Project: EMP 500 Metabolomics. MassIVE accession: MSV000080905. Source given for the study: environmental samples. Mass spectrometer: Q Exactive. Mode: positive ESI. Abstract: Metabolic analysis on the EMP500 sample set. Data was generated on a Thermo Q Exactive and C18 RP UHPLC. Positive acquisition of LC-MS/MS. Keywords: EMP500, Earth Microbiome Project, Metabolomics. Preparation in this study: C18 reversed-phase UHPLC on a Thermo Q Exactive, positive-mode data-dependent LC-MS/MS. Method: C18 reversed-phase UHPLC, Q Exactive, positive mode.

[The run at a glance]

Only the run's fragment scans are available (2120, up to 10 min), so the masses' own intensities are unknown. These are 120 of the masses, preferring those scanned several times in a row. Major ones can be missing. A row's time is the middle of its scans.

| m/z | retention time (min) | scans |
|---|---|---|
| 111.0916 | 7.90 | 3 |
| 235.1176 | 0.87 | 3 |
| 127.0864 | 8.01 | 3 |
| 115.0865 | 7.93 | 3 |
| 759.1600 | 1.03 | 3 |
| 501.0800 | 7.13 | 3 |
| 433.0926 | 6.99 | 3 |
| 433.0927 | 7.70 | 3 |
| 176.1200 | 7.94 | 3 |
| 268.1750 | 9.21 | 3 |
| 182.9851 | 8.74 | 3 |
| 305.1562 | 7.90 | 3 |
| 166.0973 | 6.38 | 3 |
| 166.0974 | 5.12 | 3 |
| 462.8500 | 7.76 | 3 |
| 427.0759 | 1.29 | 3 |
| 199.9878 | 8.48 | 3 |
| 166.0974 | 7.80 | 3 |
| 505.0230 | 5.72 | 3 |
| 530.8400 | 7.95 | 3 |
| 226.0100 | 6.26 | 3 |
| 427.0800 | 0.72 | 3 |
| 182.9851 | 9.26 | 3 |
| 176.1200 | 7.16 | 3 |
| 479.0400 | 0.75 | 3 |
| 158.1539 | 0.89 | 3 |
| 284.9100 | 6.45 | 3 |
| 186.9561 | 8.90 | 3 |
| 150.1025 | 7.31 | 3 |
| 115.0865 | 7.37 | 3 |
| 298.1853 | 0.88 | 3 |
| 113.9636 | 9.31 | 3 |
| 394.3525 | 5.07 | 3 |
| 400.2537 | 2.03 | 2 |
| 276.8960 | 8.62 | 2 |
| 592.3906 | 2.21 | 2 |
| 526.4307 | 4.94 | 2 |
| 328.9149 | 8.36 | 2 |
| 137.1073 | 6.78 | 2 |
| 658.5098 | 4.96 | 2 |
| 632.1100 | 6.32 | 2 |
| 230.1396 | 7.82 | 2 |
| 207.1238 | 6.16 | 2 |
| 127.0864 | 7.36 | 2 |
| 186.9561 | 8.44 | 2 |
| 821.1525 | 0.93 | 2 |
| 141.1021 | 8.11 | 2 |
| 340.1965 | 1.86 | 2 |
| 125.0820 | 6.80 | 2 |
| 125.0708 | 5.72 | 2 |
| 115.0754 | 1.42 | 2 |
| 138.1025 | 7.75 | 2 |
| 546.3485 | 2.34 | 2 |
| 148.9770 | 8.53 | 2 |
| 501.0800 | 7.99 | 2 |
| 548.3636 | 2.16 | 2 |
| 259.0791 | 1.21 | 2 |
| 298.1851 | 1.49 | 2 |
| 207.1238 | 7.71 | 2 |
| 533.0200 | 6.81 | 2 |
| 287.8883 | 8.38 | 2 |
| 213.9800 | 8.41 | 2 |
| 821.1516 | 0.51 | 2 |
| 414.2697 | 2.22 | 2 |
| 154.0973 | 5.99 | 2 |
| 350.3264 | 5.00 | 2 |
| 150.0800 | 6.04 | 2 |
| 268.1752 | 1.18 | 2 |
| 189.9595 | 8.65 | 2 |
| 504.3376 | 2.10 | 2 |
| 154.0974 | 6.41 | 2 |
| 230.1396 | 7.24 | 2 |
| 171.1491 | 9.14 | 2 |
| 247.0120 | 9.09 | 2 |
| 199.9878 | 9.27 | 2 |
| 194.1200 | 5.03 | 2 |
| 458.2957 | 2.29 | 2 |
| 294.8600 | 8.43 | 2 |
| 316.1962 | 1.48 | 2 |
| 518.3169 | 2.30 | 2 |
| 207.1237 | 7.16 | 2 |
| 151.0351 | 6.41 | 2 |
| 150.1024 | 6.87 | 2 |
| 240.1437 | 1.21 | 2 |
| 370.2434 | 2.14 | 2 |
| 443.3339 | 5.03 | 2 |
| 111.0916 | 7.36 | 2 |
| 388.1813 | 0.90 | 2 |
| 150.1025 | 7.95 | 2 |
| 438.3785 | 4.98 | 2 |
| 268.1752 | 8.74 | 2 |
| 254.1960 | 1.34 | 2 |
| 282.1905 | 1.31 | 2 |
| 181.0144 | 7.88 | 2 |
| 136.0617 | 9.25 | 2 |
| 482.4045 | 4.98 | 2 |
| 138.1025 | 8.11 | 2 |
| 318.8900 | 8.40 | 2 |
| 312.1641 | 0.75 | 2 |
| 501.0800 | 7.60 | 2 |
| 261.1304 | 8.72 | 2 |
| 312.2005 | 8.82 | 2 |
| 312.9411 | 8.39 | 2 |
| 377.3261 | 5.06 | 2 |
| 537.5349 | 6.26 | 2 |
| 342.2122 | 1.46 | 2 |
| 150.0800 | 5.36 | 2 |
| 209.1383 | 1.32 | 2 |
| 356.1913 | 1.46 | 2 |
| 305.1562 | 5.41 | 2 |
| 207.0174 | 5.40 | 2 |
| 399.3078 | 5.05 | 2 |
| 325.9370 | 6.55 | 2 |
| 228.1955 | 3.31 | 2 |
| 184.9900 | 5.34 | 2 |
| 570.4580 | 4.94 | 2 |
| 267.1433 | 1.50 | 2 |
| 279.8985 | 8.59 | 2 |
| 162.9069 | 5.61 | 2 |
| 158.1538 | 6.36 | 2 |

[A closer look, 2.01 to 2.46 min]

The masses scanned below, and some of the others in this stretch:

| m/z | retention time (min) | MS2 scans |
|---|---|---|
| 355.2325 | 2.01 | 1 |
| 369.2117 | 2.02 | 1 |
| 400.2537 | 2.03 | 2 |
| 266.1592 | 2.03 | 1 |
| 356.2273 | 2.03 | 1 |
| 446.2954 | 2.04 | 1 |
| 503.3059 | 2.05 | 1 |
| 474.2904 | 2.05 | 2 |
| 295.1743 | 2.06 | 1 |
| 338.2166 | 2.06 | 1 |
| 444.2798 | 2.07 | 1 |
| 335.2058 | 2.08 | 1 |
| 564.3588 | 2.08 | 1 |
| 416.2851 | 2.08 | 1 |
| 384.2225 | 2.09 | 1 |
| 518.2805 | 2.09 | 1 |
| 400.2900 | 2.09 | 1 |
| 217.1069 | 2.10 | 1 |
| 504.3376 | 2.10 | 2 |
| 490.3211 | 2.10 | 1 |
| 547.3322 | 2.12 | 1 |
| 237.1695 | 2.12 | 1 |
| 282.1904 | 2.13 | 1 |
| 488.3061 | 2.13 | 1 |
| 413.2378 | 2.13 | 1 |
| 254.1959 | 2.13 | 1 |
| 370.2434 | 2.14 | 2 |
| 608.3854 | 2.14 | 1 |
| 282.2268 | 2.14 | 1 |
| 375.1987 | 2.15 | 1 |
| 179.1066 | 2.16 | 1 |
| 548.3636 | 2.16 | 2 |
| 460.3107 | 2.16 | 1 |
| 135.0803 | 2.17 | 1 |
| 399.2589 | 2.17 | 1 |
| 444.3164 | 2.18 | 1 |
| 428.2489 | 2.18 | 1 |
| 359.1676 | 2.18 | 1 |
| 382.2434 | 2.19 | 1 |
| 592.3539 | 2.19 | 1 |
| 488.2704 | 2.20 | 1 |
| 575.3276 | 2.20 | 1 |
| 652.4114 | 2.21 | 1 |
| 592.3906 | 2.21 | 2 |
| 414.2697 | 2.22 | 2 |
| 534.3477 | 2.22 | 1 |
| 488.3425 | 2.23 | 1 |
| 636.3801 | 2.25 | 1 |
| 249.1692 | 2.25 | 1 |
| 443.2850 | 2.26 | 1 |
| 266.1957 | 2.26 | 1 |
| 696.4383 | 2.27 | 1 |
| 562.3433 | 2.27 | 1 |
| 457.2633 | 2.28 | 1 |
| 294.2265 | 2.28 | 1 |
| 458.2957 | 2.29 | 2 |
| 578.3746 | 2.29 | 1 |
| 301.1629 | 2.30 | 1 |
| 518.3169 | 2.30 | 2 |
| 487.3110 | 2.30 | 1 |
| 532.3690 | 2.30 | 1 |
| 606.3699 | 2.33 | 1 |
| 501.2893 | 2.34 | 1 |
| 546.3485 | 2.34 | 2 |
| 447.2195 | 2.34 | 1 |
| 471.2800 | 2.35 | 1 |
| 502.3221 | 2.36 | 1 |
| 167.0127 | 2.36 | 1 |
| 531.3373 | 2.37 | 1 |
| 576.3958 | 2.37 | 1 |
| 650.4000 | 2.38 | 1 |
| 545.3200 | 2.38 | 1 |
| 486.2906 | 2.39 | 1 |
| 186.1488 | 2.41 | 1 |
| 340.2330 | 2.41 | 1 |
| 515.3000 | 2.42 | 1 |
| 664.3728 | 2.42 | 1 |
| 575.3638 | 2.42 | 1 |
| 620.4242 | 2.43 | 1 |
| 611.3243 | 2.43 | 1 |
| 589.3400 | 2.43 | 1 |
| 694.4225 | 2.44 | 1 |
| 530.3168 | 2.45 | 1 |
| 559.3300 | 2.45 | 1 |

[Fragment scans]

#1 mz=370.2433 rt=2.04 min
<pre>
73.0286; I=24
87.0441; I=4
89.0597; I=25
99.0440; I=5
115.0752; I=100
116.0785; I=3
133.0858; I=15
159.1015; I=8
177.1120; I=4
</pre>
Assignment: Ion C16H36NO8+, likely [M+NH4]+ of C16H32O8; structure open.
Peak assignments:
  73.0286 C3H5O2+
  87.0441 C4H7O2+
  89.0597 C4H9O2+
  99.0440 C5H7O2+
  115.0752 C6H11O2+
  159.1015 C8H15O3+

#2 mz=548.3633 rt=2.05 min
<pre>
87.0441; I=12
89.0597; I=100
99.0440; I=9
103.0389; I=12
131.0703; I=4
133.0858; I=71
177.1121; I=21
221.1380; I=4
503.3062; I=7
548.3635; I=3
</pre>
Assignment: Ion C24H54NO12+, likely [M+NH4]+ of C24H50O12; structure open. Class: Organooxygen compounds.
Possible structures for C24H50O12 [M+NH4]+ (probability):
  CCOCCOCCOCCOCCOCCOCCOCCOCCOCCOCCOCCO (in silico) 0.13
  other 0.87
Peak assignments:
  87.0441 C4H7O2+
  89.0597 C4H9O2+
  99.0440 C5H7O2+
  103.0389 C4H7O3+
  131.0703 C6H11O3+
  177.1121 C8H17O4+
  503.3062 C22H47O12+
  548.3635 C24H54NO12+ precursor

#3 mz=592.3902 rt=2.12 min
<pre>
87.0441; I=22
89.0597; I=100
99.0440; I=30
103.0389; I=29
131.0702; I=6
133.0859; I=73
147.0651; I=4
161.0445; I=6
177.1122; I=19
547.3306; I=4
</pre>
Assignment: Ion C26H58NO13+, likely [M+NH4]+ of C26H54O13; structure open. Class: Organooxygen compounds.
Possible structures for C26H54O13 [M+NH4]+ (probability):
  CCOCCOCCOCCOCCOCCOCCOCCOCCOCCOCCOCCOCCO 0.16
  OCCOCCOCCOCCOCCOCCCCOCCOCCOCCOCCOCCOCCO 0.09
  other 0.75
Peak assignments:
  87.0441 C4H7O2+
  89.0597 C4H9O2+
  99.0440 C5H7O2+
  103.0389 C4H7O3+
  131.0702 C6H11O3+
  147.0651 C6H11O4+
  161.0445 C6H9O5+
  177.1122 C8H17O4+

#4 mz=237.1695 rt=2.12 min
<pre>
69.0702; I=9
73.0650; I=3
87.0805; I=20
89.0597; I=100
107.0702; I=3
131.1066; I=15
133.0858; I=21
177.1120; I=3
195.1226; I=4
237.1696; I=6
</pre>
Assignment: Ion formula C11H25O5+; adduct and structure open.
Peak assignments:
  69.0702 C5H9+
  87.0805 C5H11O+
  89.0597 C4H9O2+
  131.1066 C7H15O2+
  195.1226 C8H19O5+
  237.1696 C11H25O5+ precursor

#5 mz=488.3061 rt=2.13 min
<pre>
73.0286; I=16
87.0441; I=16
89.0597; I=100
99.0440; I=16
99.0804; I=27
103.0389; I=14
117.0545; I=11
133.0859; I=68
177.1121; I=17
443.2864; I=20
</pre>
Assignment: Ion C21H46NO11+, likely [M+NH4]+ of C21H42O11; structure open.
Possible structures for C21H42O11 [M+NH4]+ (probability):
  OCCOCCOCCOCCOCCOCCOCCOCCOCCOCC1CO1 0.14
  CCOC(=O)CCOCCOCCOCCOCCOCCOCCOCCOCCO 0.10
  other 0.76
Peak assignments:
  73.0286 C3H5O2+
  87.0441 C4H7O2+
  89.0597 C4H9O2+
  99.0440 C5H7O2+
  99.0804 C6H11O+
  103.0389 C4H7O3+
  117.0545 C5H9O3+
  177.1121 C8H17O4+
  443.2864 C20H43O10+

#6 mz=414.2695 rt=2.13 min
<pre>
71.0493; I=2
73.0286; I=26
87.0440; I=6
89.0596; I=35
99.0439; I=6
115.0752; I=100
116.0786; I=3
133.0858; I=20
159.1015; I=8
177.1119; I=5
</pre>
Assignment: Ion C18H40NO9+, likely [M+NH4]+ of C18H36O9; structure open. Class: Organooxygen compounds.
Possible structures for C18H36O9 [M+NH4]+ (probability):
  C=COCCOCCOCCOCCOCCOCCOCCOCCO 0.46
  CCCC(=O)OCCOCCOCCOCCOCCOCCOCCO 0.05
  1,4,7,10,13,16,19,22,25-nonaoxacycloheptacosane, C1COCCOCCOCCOCCOCCOCCOCCOCCO1 0.03
  other 0.46
Peak assignments:
  73.0286 C3H5O2+
  87.0440 C4H7O2+
  89.0596 C4H9O2+
  99.0439 C5H7O2+
  115.0752 C6H11O2+
  159.1015 C8H15O3+
  177.1119 C8H17O4+

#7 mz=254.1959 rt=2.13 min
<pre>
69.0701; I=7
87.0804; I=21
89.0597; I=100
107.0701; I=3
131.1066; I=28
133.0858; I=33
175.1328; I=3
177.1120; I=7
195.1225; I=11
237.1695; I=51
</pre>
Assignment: [M+NH4]+ of C11H24O5, probably 2-[2-[2-(2-propoxyethoxy)ethoxy]ethoxy]ethanol, CCCOCCOCCOCCOCCO. Class: Organooxygen compounds.
Possible structures for C11H24O5 [M+NH4]+ (probability):
  2-[2-[2-(2-propoxyethoxy)ethoxy]ethoxy]ethanol, CCCOCCOCCOCCOCCO 0.74
  other 0.26
Peak assignments:
  69.0701 C5H9+
  87.0804 C5H11O+ (piece *CCOCCC)
  89.0597 C4H9O2+ (piece *CCOCCO)
  131.1066 C7H15O2+ (piece *CCOCCOCCC)
  177.1120 C8H17O4+ (piece *CCOCCOCCOCCO)
  195.1225 C8H19O5+ (piece *OCCOCCOCCOCCO)
  237.1695 C11H25O5+

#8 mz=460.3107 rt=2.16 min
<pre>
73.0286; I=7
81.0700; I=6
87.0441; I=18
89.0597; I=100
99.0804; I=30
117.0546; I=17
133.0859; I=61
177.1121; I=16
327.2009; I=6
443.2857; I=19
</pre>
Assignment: Ion C20H46NO10+, likely [M+NH4]+ of C20H42O10; structure open. Class: Organooxygen compounds.
Peak assignments:
  73.0286 C3H5O2+
  81.0700 C6H9+
  87.0441 C4H7O2+
  89.0597 C4H9O2+
  99.0804 C6H11O+
  117.0546 C5H9O3+
  177.1121 C8H17O4+
  327.2009 C14H31O8+
  443.2857 C20H43O10+

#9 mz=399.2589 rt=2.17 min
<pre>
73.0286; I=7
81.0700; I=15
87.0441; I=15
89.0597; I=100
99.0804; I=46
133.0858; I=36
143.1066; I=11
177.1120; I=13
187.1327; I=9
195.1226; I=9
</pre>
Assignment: Ion C18H39O9+, likely [M+H]+ of C18H38O9; structure open.
Possible structures for C18H38O9 [M+H]+ (probability):
  CCC(CO)(COCCOCCOCCO)COCCOCCOCCO (in silico) 0.08
  CCC(COCCOCCO)(COCCOCCO)COCCOCCO 0.05
  other 0.87
Peak assignments:
  73.0286 C3H5O2+
  81.0700 C6H9+
  87.0441 C4H7O2+
  89.0597 C4H9O2+
  99.0804 C6H11O+
  143.1066 C8H15O2+
  177.1120 C8H17O4+
  187.1327 C10H19O3+
  195.1226 C8H19O5+

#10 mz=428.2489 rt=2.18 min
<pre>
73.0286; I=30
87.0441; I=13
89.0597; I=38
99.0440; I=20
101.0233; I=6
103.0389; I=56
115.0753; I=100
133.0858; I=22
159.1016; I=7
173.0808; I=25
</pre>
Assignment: Ion C18H38NO10+, likely [M+NH4]+ of C18H34O10; structure open.
Peak assignments:
  73.0286 C3H5O2+
  87.0441 C4H7O2+
  89.0597 C4H9O2+
  99.0440 C5H7O2+
  101.0233 C4H5O3+
  103.0389 C4H7O3+
  115.0753 C6H11O2+
  159.1016 C8H15O3+
  173.0808 C8H13O4+

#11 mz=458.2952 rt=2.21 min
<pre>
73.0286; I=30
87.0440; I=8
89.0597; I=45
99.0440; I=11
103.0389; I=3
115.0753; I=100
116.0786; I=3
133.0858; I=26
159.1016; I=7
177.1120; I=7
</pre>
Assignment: Ion C20H44NO10+, likely [M+NH4]+ of C20H40O10; structure open.
Possible structures for C20H40O10 [M+NH4]+ (probability):
  C=COCCOCCOCCOCCOCCOCCOCCOCCOCCO (in silico) 0.08
  CCCOC(=O)CCOCCOCCOCCOCCOCCOCCOCCO (in silico) 0.05
  other 0.87
Peak assignments:
  73.0286 C3H5O2+
  87.0440 C4H7O2+
  89.0597 C4H9O2+
  99.0440 C5H7O2+
  115.0753 C6H11O2+
  159.1016 C8H15O3+
  177.1120 C8H17O4+

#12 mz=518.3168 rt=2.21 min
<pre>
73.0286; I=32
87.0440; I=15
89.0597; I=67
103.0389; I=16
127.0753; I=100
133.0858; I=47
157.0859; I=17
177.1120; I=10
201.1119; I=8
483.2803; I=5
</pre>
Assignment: Ion C22H48NO12+, likely [M+NH4]+ of C22H44O12; structure open.
Peak assignments:
  73.0286 C3H5O2+
  87.0440 C4H7O2+
  89.0597 C4H9O2+
  103.0389 C4H7O3+
  127.0753 C7H11O2+
  157.0859 C8H13O3+
  177.1120 C8H17O4+
  201.1119 C10H17O4+
  483.2803 C22H43O11+

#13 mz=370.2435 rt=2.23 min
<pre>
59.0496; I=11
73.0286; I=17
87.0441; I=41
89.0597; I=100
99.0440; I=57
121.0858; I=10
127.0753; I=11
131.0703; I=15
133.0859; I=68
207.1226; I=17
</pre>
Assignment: Ion C16H36NO8+, likely [M+NH4]+ of C16H32O8; structure open.
Peak assignments:
  59.0496 C3H7O+
  73.0286 C3H5O2+
  87.0441 C4H7O2+
  89.0597 C4H9O2+
  99.0440 C5H7O2+
  121.0858 C5H13O3+
  127.0753 C7H11O2+
  131.0703 C6H11O3+
  207.1226 C9H19O5+

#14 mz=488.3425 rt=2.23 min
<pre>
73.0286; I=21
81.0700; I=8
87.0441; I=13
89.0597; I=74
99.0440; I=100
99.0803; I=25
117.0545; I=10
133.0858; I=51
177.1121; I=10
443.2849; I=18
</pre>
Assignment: Ion C22H50NO10+, likely [M+NH4]+ of C22H46O10; structure open. Class: Organooxygen compounds.
Peak assignments:
  73.0286 C3H5O2+
  81.0700 C6H9+
  87.0441 C4H7O2+
  89.0597 C4H9O2+
  99.0440 C5H7O2+
  99.0803 C6H11O+
  117.0545 C5H9O3+
  177.1121 C8H17O4+
  443.2849 C20H43O10+

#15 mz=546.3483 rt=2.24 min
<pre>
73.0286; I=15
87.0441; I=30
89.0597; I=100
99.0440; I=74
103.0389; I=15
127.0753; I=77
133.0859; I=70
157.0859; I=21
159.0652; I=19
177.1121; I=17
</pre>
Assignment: Ion C24H52NO12+, likely [M+NH4]+ of C24H48O12; structure open.
Possible structures (probability):
  C=COCCOCCOCCOCCOCCOCCOCCOCCOCCOCCOCCO as [M+NH4]+ 0.31
  C1COCCOCCOCCOCCOCCOCCOCCOCCOCCOCCOCCO1 as [M+NH4]+ 0.07
  NCCOCCOCCOCCOCCOCCOCCOCCOCCOCCOCCOCCO as [M+H]+ 0.05
  C=CCOCC(O)COCCOCCOCCOCCOCCOCCOCCOCCOCCO as [M+NH4]+ (in silico) 0.03
  other 0.54
Peak assignments:
  73.0286 C3H5O2+
  87.0441 C4H7O2+
  89.0597 C4H9O2+
  99.0440 C5H7O2+
  103.0389 C4H7O3+
  127.0753 C7H11O2+
  157.0859 C8H13O3+
  159.0652 C7H11O4+
  177.1121 C8H17O4+

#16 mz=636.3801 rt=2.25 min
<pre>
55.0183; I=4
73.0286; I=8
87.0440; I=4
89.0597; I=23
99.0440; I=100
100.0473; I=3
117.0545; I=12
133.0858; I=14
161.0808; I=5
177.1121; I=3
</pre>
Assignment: Ion C27H58NO15+, likely [M+NH4]+ of C27H54O15; structure open.
Peak assignments:
  73.0286 C3H5O2+
  89.0597 C4H9O2+
  99.0440 C5H7O2+
  117.0545 C5H9O3+
  161.0808 C7H13O4+

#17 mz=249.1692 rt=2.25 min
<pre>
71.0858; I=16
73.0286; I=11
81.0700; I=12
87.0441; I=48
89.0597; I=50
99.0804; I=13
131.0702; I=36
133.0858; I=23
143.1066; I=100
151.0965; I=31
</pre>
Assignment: Ion formula C12H25O5+; adduct and structure open. Class: Organooxygen compounds.
Peak assignments:
  71.0858 C5H11+
  73.0286 C3H5O2+
  81.0700 C6H9+
  87.0441 C4H7O2+
  89.0597 C4H9O2+
  99.0804 C6H11O+
  131.0702 C6H11O3+
  143.1066 C8H15O2+
  151.0965 C6H15O4+

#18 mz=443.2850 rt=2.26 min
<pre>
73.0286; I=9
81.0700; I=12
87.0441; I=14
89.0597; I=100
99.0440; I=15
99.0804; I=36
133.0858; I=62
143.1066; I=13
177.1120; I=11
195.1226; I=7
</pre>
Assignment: Ion C20H43O10+, likely [M+H]+ of C20H42O10; structure open.
Possible structures for C20H42O10 [M+H]+ (probability):
  CCC(CO)(COCCOCCOCCO)COCCOCCOCCOCCO (in silico) 0.08
  CCC(COCCOCCO)(COCCOCCO)COCCOCCOCCO 0.07
  CCC(O)COCCOCCOCCOCCOCCOCCOCCOCCO 0.04
  OCCOCCOCCOCCOCCCCC(O)COCCOCCOCCO (in silico) 0.03
  other 0.78
Peak assignments:
  73.0286 C3H5O2+
  81.0700 C6H9+
  87.0441 C4H7O2+
  89.0597 C4H9O2+
  99.0440 C5H7O2+
  99.0804 C6H11O+
  143.1066 C8H15O2+
  177.1120 C8H17O4+
  195.1226 C8H19O5+

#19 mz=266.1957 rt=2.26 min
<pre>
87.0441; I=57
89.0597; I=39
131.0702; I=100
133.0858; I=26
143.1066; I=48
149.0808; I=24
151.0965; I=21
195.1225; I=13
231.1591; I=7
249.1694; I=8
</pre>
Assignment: Ion C12H28NO5+, likely [M+NH4]+ of C12H24O5; structure open. Class: Organooxygen compounds.
Possible structures for C12H24O5 [M+NH4]+ (probability):
  C=C(C)COCCOCCOCCOCCO 0.36
  2-[2-[2-(2-but-1-enoxyethoxy)ethoxy]ethoxy]ethanol, CCC=COCCOCCOCCOCCO 0.04
  other 0.60
Peak assignments:
  87.0441 C4H7O2+
  89.0597 C4H9O2+
  131.0702 C6H11O3+
  143.1066 C8H15O2+
  149.0808 C6H13O4+
  151.0965 C6H15O4+
  195.1225 C8H19O5+
  231.1591 C12H23O4+
  249.1694 C12H25O5+

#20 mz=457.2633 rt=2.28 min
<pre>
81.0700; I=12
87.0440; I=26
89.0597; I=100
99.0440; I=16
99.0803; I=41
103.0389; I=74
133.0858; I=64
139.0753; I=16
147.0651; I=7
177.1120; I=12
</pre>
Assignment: Ion C20H41O11+, likely [M+H]+ of C20H40O11; structure open.
Peak assignments:
  81.0700 C6H9+
  87.0440 C4H7O2+
  89.0597 C4H9O2+
  99.0440 C5H7O2+
  99.0803 C6H11O+
  103.0389 C4H7O3+
  139.0753 C8H11O2+
  147.0651 C6H11O4+
  177.1120 C8H17O4+

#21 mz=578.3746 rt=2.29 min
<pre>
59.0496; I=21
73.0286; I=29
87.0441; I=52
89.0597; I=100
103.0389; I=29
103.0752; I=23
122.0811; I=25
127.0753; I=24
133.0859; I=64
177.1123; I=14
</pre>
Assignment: Ion formula C25H56NO13+; adduct and structure open.
Peak assignments:
  59.0496 C3H7O+
  73.0286 C3H5O2+
  87.0441 C4H7O2+
  89.0597 C4H9O2+
  103.0389 C4H7O3+
  103.0752 C5H11O2+
  127.0753 C7H11O2+
  177.1123 C8H17O4+

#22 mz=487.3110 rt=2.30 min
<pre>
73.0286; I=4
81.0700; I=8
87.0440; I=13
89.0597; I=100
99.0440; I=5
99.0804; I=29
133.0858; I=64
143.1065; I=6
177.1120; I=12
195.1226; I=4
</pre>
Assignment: Ion formula C22H47O11+; adduct and structure open.
Peak assignments:
  73.0286 C3H5O2+
  81.0700 C6H9+
  87.0440 C4H7O2+
  89.0597 C4H9O2+
  99.0440 C5H7O2+
  99.0804 C6H11O+
  143.1065 C8H15O2+
  177.1120 C8H17O4+
  195.1226 C8H19O5+

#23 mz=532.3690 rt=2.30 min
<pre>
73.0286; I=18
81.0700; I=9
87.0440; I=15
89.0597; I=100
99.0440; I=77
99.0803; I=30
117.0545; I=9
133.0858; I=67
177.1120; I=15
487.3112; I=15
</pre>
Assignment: Ion C24H54NO11+, likely [M+NH4]+ of C24H50O11; structure open. Class: Organooxygen compounds.
Possible structures for C24H50O11 [M+NH4]+ (probability):
  CCCCOCCOCCOCCOCCOCCOCCOCCOCCOCCOCCO 0.10
  CC(C)CC(O)COCCOCCOCCOCCOCCOCCOCCOCCOCCO 0.04
  other 0.86
Peak assignments:
  73.0286 C3H5O2+
  81.0700 C6H9+
  87.0440 C4H7O2+
  89.0597 C4H9O2+
  99.0440 C5H7O2+
  99.0803 C6H11O+
  117.0545 C5H9O3+
  177.1120 C8H17O4+
  487.3112 C22H47O11+

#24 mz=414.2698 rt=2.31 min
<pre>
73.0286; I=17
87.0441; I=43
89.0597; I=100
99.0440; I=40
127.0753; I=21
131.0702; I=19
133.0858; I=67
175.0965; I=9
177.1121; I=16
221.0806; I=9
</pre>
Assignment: Ion C18H40NO9+, likely [M+NH4]+ of C18H36O9; structure open.
Peak assignments:
  73.0286 C3H5O2+
  87.0441 C4H7O2+
  89.0597 C4H9O2+
  99.0440 C5H7O2+
  127.0753 C7H11O2+
  131.0702 C6H11O3+
  175.0965 C8H15O4+
  177.1121 C8H17O4+
  221.0806 C12H13O4+

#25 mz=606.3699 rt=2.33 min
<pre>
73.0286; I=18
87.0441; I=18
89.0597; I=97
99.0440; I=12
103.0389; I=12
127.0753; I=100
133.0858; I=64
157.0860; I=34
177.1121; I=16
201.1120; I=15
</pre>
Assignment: Ion C26H56NO14+, likely [M+NH4]+ of C26H52O14; structure open.
Peak assignments:
  73.0286 C3H5O2+
  87.0441 C4H7O2+
  89.0597 C4H9O2+
  99.0440 C5H7O2+
  103.0389 C4H7O3+
  127.0753 C7H11O2+
  157.0860 C8H13O3+
  177.1121 C8H17O4+
  201.1120 C10H17O4+

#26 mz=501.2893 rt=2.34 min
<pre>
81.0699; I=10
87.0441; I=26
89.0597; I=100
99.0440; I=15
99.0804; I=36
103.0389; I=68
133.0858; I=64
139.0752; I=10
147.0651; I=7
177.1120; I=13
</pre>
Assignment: Elutes with scan 12, and together they fit one molecule, C22H44O12, as [M+NH4]+ there and [M+H]+ here. That would make the ion C22H45O12+.
Peak assignments:
  81.0699 C6H9+
  87.0441 C4H7O2+
  89.0597 C4H9O2+
  99.0440 C5H7O2+
  99.0804 C6H11O+
  103.0389 C4H7O3+
  139.0752 C8H11O2+
  147.0651 C6H11O4+
  177.1120 C8H17O4+

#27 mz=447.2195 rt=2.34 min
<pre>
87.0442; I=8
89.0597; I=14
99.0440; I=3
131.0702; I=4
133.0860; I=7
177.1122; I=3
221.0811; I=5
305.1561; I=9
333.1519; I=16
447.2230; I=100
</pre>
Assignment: Formula candidates: C19H36NaO10+, score 0.17. Fragments with one fitting formula: 89.0597 C4H9O2+, 87.0442 C4H7O2+.

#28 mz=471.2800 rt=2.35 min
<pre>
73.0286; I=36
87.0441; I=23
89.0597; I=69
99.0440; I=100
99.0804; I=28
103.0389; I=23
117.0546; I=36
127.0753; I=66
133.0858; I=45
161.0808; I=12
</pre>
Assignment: Ion C21H43O11+, likely [M+H]+ of C21H42O11; structure open.
Peak assignments:
  73.0286 C3H5O2+
  87.0441 C4H7O2+
  89.0597 C4H9O2+
  99.0440 C5H7O2+
  99.0804 C6H11O+
  103.0389 C4H7O3+
  117.0546 C5H9O3+
  127.0753 C7H11O2+
  161.0808 C7H13O4+

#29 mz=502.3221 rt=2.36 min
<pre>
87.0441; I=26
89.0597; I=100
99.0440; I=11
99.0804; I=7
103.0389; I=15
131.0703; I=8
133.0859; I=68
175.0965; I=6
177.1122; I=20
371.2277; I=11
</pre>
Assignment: Ion formula C22H48NO11+; adduct and structure open.
Possible structures (probability):
  NCCOCCOCCOCCOCCOCCOCCOCCOCCOCCOCCO as [M+H]+ 0.14
  C=COCCOCCOCCOCCOCCOCCOCCOCCOCCOCCO as [M+NH4]+ 0.14
  1,4,7,10,13,16,19,22,25,28,31-undecaoxacyclotritriacontane, C1COCCOCCOCCOCCOCCOCCOCCOCCOCCOCCO1 as [M+NH4]+ 0.06
  CC(C)(C)OC(=O)COCCOCCOCCOCCOCCOCCOCCOCCO as [M+NH4]+ 0.03
  other 0.63
Peak assignments:
  87.0441 C4H7O2+
  89.0597 C4H9O2+
  99.0440 C5H7O2+
  99.0804 C6H11O+
  103.0389 C4H7O3+
  131.0703 C6H11O3+
  175.0965 C8H15O4+
  177.1122 C8H17O4+
  371.2277 C16H35O9+

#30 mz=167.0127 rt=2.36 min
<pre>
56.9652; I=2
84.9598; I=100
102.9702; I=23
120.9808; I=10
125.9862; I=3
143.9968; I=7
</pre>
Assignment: Probably not a sample metabolite as such: calcium adduct ion, CaC5H7N2O2+.

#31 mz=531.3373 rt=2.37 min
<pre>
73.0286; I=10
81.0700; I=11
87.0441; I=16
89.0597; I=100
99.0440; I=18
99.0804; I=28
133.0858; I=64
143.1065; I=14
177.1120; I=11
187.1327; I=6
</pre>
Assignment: Ion formula C24H51O12+; adduct and structure open. Class: Organooxygen compounds.
Peak assignments:
  73.0286 C3H5O2+
  81.0700 C6H9+
  87.0441 C4H7O2+
  89.0597 C4H9O2+
  99.0440 C5H7O2+
  99.0804 C6H11O+
  143.1065 C8H15O2+
  177.1120 C8H17O4+
  187.1327 C10H19O3+

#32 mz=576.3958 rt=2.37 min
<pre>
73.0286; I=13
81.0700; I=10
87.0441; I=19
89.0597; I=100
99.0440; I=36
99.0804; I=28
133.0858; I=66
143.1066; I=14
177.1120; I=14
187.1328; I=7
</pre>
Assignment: Tentative composition C26H58NO12+.
Possible structures for C26H54O12 [M+NH4]+ (probability):
  CCCCOCCOCCOCCOCCOCCOCCOCCOCCOCCOCCOCCO 0.22
  other 0.78
Peak assignments:
  73.0286 C3H5O2+
  81.0700 C6H9+
  87.0441 C4H7O2+
  89.0597 C4H9O2+
  99.0440 C5H7O2+
  99.0804 C6H11O+
  143.1066 C8H15O2+
  177.1120 C8H17O4+
  187.1328 C10H19O3+

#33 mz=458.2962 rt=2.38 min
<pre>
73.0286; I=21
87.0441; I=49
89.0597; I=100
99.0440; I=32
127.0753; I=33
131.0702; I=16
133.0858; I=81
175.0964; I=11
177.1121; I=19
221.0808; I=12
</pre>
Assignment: Ion C20H44NO10+, likely [M+NH4]+ of C20H40O10; structure open.
Peak assignments:
  73.0286 C3H5O2+
  87.0441 C4H7O2+
  89.0597 C4H9O2+
  99.0440 C5H7O2+
  127.0753 C7H11O2+
  131.0702 C6H11O3+
  175.0964 C8H15O4+
  177.1121 C8H17O4+
  221.0808 C12H13O4+

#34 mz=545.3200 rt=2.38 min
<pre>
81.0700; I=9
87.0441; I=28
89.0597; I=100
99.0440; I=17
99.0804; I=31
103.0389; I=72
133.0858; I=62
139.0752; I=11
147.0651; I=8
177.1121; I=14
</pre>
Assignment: Formula candidates: C30H45N2O7+, score 0.13. Fragments with one fitting formula: 103.0389 C4H7O3+, 89.0597 C4H9O2+, 87.0441 C4H7O2+, 81.0700 C6H9+.

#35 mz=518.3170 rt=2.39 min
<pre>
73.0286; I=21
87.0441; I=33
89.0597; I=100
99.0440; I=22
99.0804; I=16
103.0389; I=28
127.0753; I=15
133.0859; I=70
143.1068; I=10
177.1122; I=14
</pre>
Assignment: Ion C22H48NO12+, likely [M+NH4]+ of C22H44O12; structure open.
Peak assignments:
  73.0286 C3H5O2+
  87.0441 C4H7O2+
  89.0597 C4H9O2+
  99.0440 C5H7O2+
  99.0804 C6H11O+
  103.0389 C4H7O3+
  127.0753 C7H11O2+
  143.1068 C8H15O2+
  177.1122 C8H17O4+

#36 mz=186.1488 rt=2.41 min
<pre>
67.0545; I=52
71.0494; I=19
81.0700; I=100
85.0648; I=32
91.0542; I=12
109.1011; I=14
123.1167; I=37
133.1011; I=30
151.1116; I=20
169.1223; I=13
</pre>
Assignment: Ion formula C10H20NO2+; adduct and structure open.
Peak assignments:
  67.0545 C5H7+
  71.0494 C4H7O+
  81.0700 C6H9+
  85.0648 C5H9O+
  91.0542 C7H7+
  109.1011 C8H13+
  123.1167 C9H15+
  151.1116 C10H15O+
  169.1223 C10H17O2+

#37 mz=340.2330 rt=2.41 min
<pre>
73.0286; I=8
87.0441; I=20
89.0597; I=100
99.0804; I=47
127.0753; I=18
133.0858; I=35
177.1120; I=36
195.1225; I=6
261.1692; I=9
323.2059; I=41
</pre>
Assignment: Ion C15H34NO7+, likely [M+NH4]+ of C15H30O7; structure open. Class: Organooxygen compounds.
Peak assignments:
  73.0286 C3H5O2+
  87.0441 C4H7O2+
  89.0597 C4H9O2+
  99.0804 C6H11O+
  127.0753 C7H11O2+
  177.1120 C8H17O4+
  195.1225 C8H19O5+
  261.1692 C13H25O5+
  323.2059 C15H31O7+

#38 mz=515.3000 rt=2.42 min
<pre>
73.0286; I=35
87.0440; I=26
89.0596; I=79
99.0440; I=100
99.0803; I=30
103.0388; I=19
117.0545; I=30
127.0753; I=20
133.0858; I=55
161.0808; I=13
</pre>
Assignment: Formula candidates: C30H43O7+, score 0.84. If C30H43O7+: fragments: 161.0808 C7H13O4+, 127.0753 C7H11O2+, 117.0545 C5H9O3+, 103.0388 C4H7O3+, 99.0803 C6H11O+, 99.0440 C5H7O2+, 87.0440 C4H7O2+, 73.0286 C3H5O2+.

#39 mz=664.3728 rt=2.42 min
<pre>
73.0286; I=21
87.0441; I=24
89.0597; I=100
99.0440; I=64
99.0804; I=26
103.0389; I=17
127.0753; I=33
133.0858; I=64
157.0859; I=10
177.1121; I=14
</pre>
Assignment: Ion C28H58NO16+, likely [M+NH4]+ of C28H54O16; structure open.
Possible structures for C28H54O16 [M+NH4]+ (probability):
  O=C(O)CCOCCOCCOCCOCCOCCOCCOCCOCCOCCOCCOCCOCCC(=O)O 0.17
  other 0.83
Peak assignments:
  73.0286 C3H5O2+
  87.0441 C4H7O2+
  89.0597 C4H9O2+
  99.0440 C5H7O2+
  99.0804 C6H11O+
  103.0389 C4H7O3+
  127.0753 C7H11O2+
  157.0859 C8H13O3+
  177.1121 C8H17O4+

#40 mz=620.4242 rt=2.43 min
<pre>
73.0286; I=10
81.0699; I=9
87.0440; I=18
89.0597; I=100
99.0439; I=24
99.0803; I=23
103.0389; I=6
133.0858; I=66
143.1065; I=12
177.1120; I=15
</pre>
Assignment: Ion C28H62NO13+, likely [M+NH4]+ of C28H58O13; structure open.
Possible structures for C28H58O13 [M+NH4]+ (probability):
  CCCCOCCOCCOCCOCCOCCOCCOCCOCCOCCOCCOCCOCCO 0.10
  OCCOCCOCCOCCOCCOCCCCOCCCCOCCOCCOCCOCCOCCO 0.04
  other 0.86
Peak assignments:
  73.0286 C3H5O2+
  81.0699 C6H9+
  87.0440 C4H7O2+
  89.0597 C4H9O2+
  99.0439 C5H7O2+
  99.0803 C6H11O+
  103.0389 C4H7O3+
  143.1065 C8H15O2+
  177.1120 C8H17O4+

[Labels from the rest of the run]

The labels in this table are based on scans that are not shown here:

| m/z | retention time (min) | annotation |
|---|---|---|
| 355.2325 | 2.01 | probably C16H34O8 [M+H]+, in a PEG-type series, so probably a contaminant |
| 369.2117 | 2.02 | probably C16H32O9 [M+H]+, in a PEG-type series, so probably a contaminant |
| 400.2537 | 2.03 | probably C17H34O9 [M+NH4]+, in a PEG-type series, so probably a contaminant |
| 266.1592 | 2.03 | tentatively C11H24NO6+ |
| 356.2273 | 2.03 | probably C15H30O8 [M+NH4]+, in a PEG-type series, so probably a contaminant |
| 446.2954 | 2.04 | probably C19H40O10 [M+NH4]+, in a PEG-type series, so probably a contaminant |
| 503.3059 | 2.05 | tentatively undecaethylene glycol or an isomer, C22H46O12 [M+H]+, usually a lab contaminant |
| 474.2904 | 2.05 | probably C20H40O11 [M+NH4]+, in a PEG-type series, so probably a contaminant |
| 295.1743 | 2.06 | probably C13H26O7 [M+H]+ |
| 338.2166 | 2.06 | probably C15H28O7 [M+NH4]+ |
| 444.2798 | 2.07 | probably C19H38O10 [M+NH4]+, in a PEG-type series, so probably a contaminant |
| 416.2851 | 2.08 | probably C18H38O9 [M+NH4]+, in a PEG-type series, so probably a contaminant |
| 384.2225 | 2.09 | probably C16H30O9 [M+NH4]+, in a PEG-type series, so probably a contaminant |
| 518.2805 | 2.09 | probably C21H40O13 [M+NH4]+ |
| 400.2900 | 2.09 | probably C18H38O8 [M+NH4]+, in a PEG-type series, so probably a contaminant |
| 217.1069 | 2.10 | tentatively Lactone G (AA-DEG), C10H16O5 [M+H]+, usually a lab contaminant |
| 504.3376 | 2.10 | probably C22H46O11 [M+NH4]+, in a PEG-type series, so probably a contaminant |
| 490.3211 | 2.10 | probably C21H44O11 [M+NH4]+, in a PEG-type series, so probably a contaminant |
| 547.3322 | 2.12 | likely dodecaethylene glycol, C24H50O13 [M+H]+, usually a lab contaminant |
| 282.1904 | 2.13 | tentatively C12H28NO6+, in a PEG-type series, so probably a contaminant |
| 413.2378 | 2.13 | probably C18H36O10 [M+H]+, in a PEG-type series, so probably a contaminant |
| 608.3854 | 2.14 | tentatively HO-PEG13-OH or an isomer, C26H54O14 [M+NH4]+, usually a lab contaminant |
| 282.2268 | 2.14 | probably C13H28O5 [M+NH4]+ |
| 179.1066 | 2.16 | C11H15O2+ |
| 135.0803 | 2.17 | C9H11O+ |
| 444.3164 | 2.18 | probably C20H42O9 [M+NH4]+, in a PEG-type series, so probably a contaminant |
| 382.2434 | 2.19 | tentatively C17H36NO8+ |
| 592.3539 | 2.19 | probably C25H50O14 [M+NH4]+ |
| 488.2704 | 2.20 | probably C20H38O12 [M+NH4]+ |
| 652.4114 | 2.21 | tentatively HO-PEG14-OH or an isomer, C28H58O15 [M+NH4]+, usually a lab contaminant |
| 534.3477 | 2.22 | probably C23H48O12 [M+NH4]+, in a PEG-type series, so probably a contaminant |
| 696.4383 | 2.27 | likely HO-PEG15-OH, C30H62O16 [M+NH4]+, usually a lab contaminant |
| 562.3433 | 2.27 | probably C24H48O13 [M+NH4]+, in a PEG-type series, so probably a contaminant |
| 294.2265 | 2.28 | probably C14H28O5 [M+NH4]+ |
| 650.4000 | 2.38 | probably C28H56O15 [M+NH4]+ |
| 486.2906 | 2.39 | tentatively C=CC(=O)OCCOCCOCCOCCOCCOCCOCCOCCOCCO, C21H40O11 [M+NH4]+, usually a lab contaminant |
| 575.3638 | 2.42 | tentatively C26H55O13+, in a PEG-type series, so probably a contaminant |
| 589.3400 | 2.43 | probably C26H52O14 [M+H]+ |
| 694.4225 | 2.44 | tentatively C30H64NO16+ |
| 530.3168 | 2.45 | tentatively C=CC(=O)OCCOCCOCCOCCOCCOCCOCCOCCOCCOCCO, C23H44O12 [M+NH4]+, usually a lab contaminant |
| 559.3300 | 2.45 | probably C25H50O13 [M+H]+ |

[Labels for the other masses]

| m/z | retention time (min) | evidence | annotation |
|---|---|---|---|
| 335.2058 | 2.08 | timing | probably [M+H-H2O]+ of the molecule that gives 370.2434 (C16H32O8), in a PEG-type series, so probably a contaminant |
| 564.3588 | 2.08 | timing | probably [M+NH4]+ of the molecule that gives 547.3322 (likely dodecaethylene glycol), usually a lab contaminant |
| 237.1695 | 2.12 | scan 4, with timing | probably [M+H]+ of the molecule that gives 254.1959 (C11H24O5), usually a lab contaminant |
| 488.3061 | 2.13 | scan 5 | probably C21H42O11 [M+NH4]+, in a PEG-type series, so probably a contaminant |
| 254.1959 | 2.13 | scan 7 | likely 2-[2-[2-(2-propoxyethoxy)ethoxy]ethoxy]ethanol, C11H24O5 [M+NH4]+, usually a lab contaminant |
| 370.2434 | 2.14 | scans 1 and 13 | probably C16H32O8 [M+NH4]+, in a PEG-type series, so probably a contaminant |
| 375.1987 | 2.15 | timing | probably [M+Na]+ of the molecule that gives 370.2434 (C16H32O8), in a PEG-type series, so probably a contaminant |
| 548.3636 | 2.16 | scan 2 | probably C24H50O12 [M+NH4]+, in a PEG-type series, so probably a contaminant |
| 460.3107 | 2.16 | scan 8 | probably C20H42O10 [M+NH4]+, in a PEG-type series, so probably a contaminant |
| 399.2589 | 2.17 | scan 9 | probably C18H38O9 [M+H]+, in a PEG-type series, so probably a contaminant |
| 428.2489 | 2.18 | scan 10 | probably C18H34O10 [M+NH4]+, in a PEG-type series, so probably a contaminant |
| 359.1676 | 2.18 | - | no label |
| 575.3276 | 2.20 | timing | probably [M+H]+ of the molecule that gives 592.3539 (C25H50O14) |
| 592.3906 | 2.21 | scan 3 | probably C26H54O13 [M+NH4]+, in a PEG-type series, so probably a contaminant |
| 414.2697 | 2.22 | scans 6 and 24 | probably C18H36O9 [M+NH4]+, in a PEG-type series, so probably a contaminant |
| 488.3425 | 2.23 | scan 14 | probably C22H46O10 [M+NH4]+, in a PEG-type series, so probably a contaminant |
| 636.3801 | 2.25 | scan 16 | probably C27H54O15 [M+NH4]+ |
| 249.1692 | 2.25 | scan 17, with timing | probably [M+H]+ of the molecule that gives 266.1957 (C12H24O5) |
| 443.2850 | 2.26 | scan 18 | probably C20H42O10 [M+H]+, in a PEG-type series, so probably a contaminant |
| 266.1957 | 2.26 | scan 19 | probably C12H24O5 [M+NH4]+ |
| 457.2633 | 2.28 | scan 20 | probably C20H40O11 [M+H]+, in a PEG-type series, so probably a contaminant |
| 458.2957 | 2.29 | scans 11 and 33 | probably C20H40O10 [M+NH4]+, in a PEG-type series, so probably a contaminant |
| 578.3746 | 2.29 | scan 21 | C25H56NO13+, in a PEG-type series, so probably a contaminant |
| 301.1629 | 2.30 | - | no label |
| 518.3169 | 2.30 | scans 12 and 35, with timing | probably [M+NH4]+ of the molecule that gives 501.2893 (C22H44O12), in a PEG-type series, so probably a contaminant |
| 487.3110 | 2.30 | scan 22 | C22H47O11+, in a PEG-type series, so probably a contaminant |
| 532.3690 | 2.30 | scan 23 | probably C24H50O11 [M+NH4]+, in a PEG-type series, so probably a contaminant |
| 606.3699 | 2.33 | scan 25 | probably C26H52O14 [M+NH4]+, in a PEG-type series, so probably a contaminant |
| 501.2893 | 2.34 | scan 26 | probably C22H44O12 [M+H]+, in a PEG-type series, so probably a contaminant |
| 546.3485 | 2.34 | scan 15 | probably C24H48O12 [M+NH4]+, in a PEG-type series, so probably a contaminant |
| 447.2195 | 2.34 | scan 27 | no label |
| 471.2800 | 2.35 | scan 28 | probably C21H42O11 [M+H]+ |
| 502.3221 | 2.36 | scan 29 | C22H48NO11+, in a PEG-type series, so probably a contaminant |
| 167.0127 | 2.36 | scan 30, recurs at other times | probably a calcium adduct ion (perhaps background, or a peak's tail) |
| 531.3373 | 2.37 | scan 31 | C24H51O12+, in a PEG-type series, so probably a contaminant |
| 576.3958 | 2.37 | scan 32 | tentatively C26H58NO12+, in a PEG-type series, so probably a contaminant |
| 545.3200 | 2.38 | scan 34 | no label |
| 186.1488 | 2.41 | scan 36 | C10H20NO2+ |
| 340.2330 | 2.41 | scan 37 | probably C15H30O7 [M+NH4]+ |
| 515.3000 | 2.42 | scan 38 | no label |
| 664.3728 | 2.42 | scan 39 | probably C28H54O16 [M+NH4]+ |
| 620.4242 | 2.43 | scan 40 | probably C28H58O13 [M+NH4]+, in a PEG-type series, so probably a contaminant |
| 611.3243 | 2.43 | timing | probably [M+Na]+ of the molecule that gives 589.3400 (C26H52O14) |

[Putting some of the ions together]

- At 2.12 min, 2 masses probably come from one molecule, likely dodecaethylene glycol (C24H50O13), usually a lab contaminant: 547.3322 [M+H]+ and 564.3588 [M+NH4]+.
- At 2.13 min, 2 masses probably come from one molecule, likely 2-[2-[2-(2-propoxyethoxy)ethoxy]ethoxy]ethanol (C11H24O5), usually a lab contaminant: 254.1959 [M+NH4]+ and 237.1695 [M+H]+.
- At 2.14 min, 3 masses probably come from one molecule, C16H32O8, in a PEG-type series, so probably a contaminant: 370.2434 [M+NH4]+, 375.1987 [M+Na]+ and 335.2058 [M+H-H2O]+.
- At 2.19 min, 2 masses probably come from one molecule, C25H50O14: 592.3539 [M+NH4]+ and 575.3276 [M+H]+.
- At 2.26 min, 2 masses probably come from one molecule, C12H24O5: 266.1957 [M+NH4]+ and 249.1692 [M+H]+.
- At 2.34 min, 2 masses probably come from one molecule, C22H44O12, in a PEG-type series, so probably a contaminant: 501.2893 [M+H]+ and 518.3169 [M+NH4]+.
- At 2.43 min, 2 masses probably come from one molecule, C26H52O14: 589.3400 [M+H]+ and 611.3243 [M+Na]+.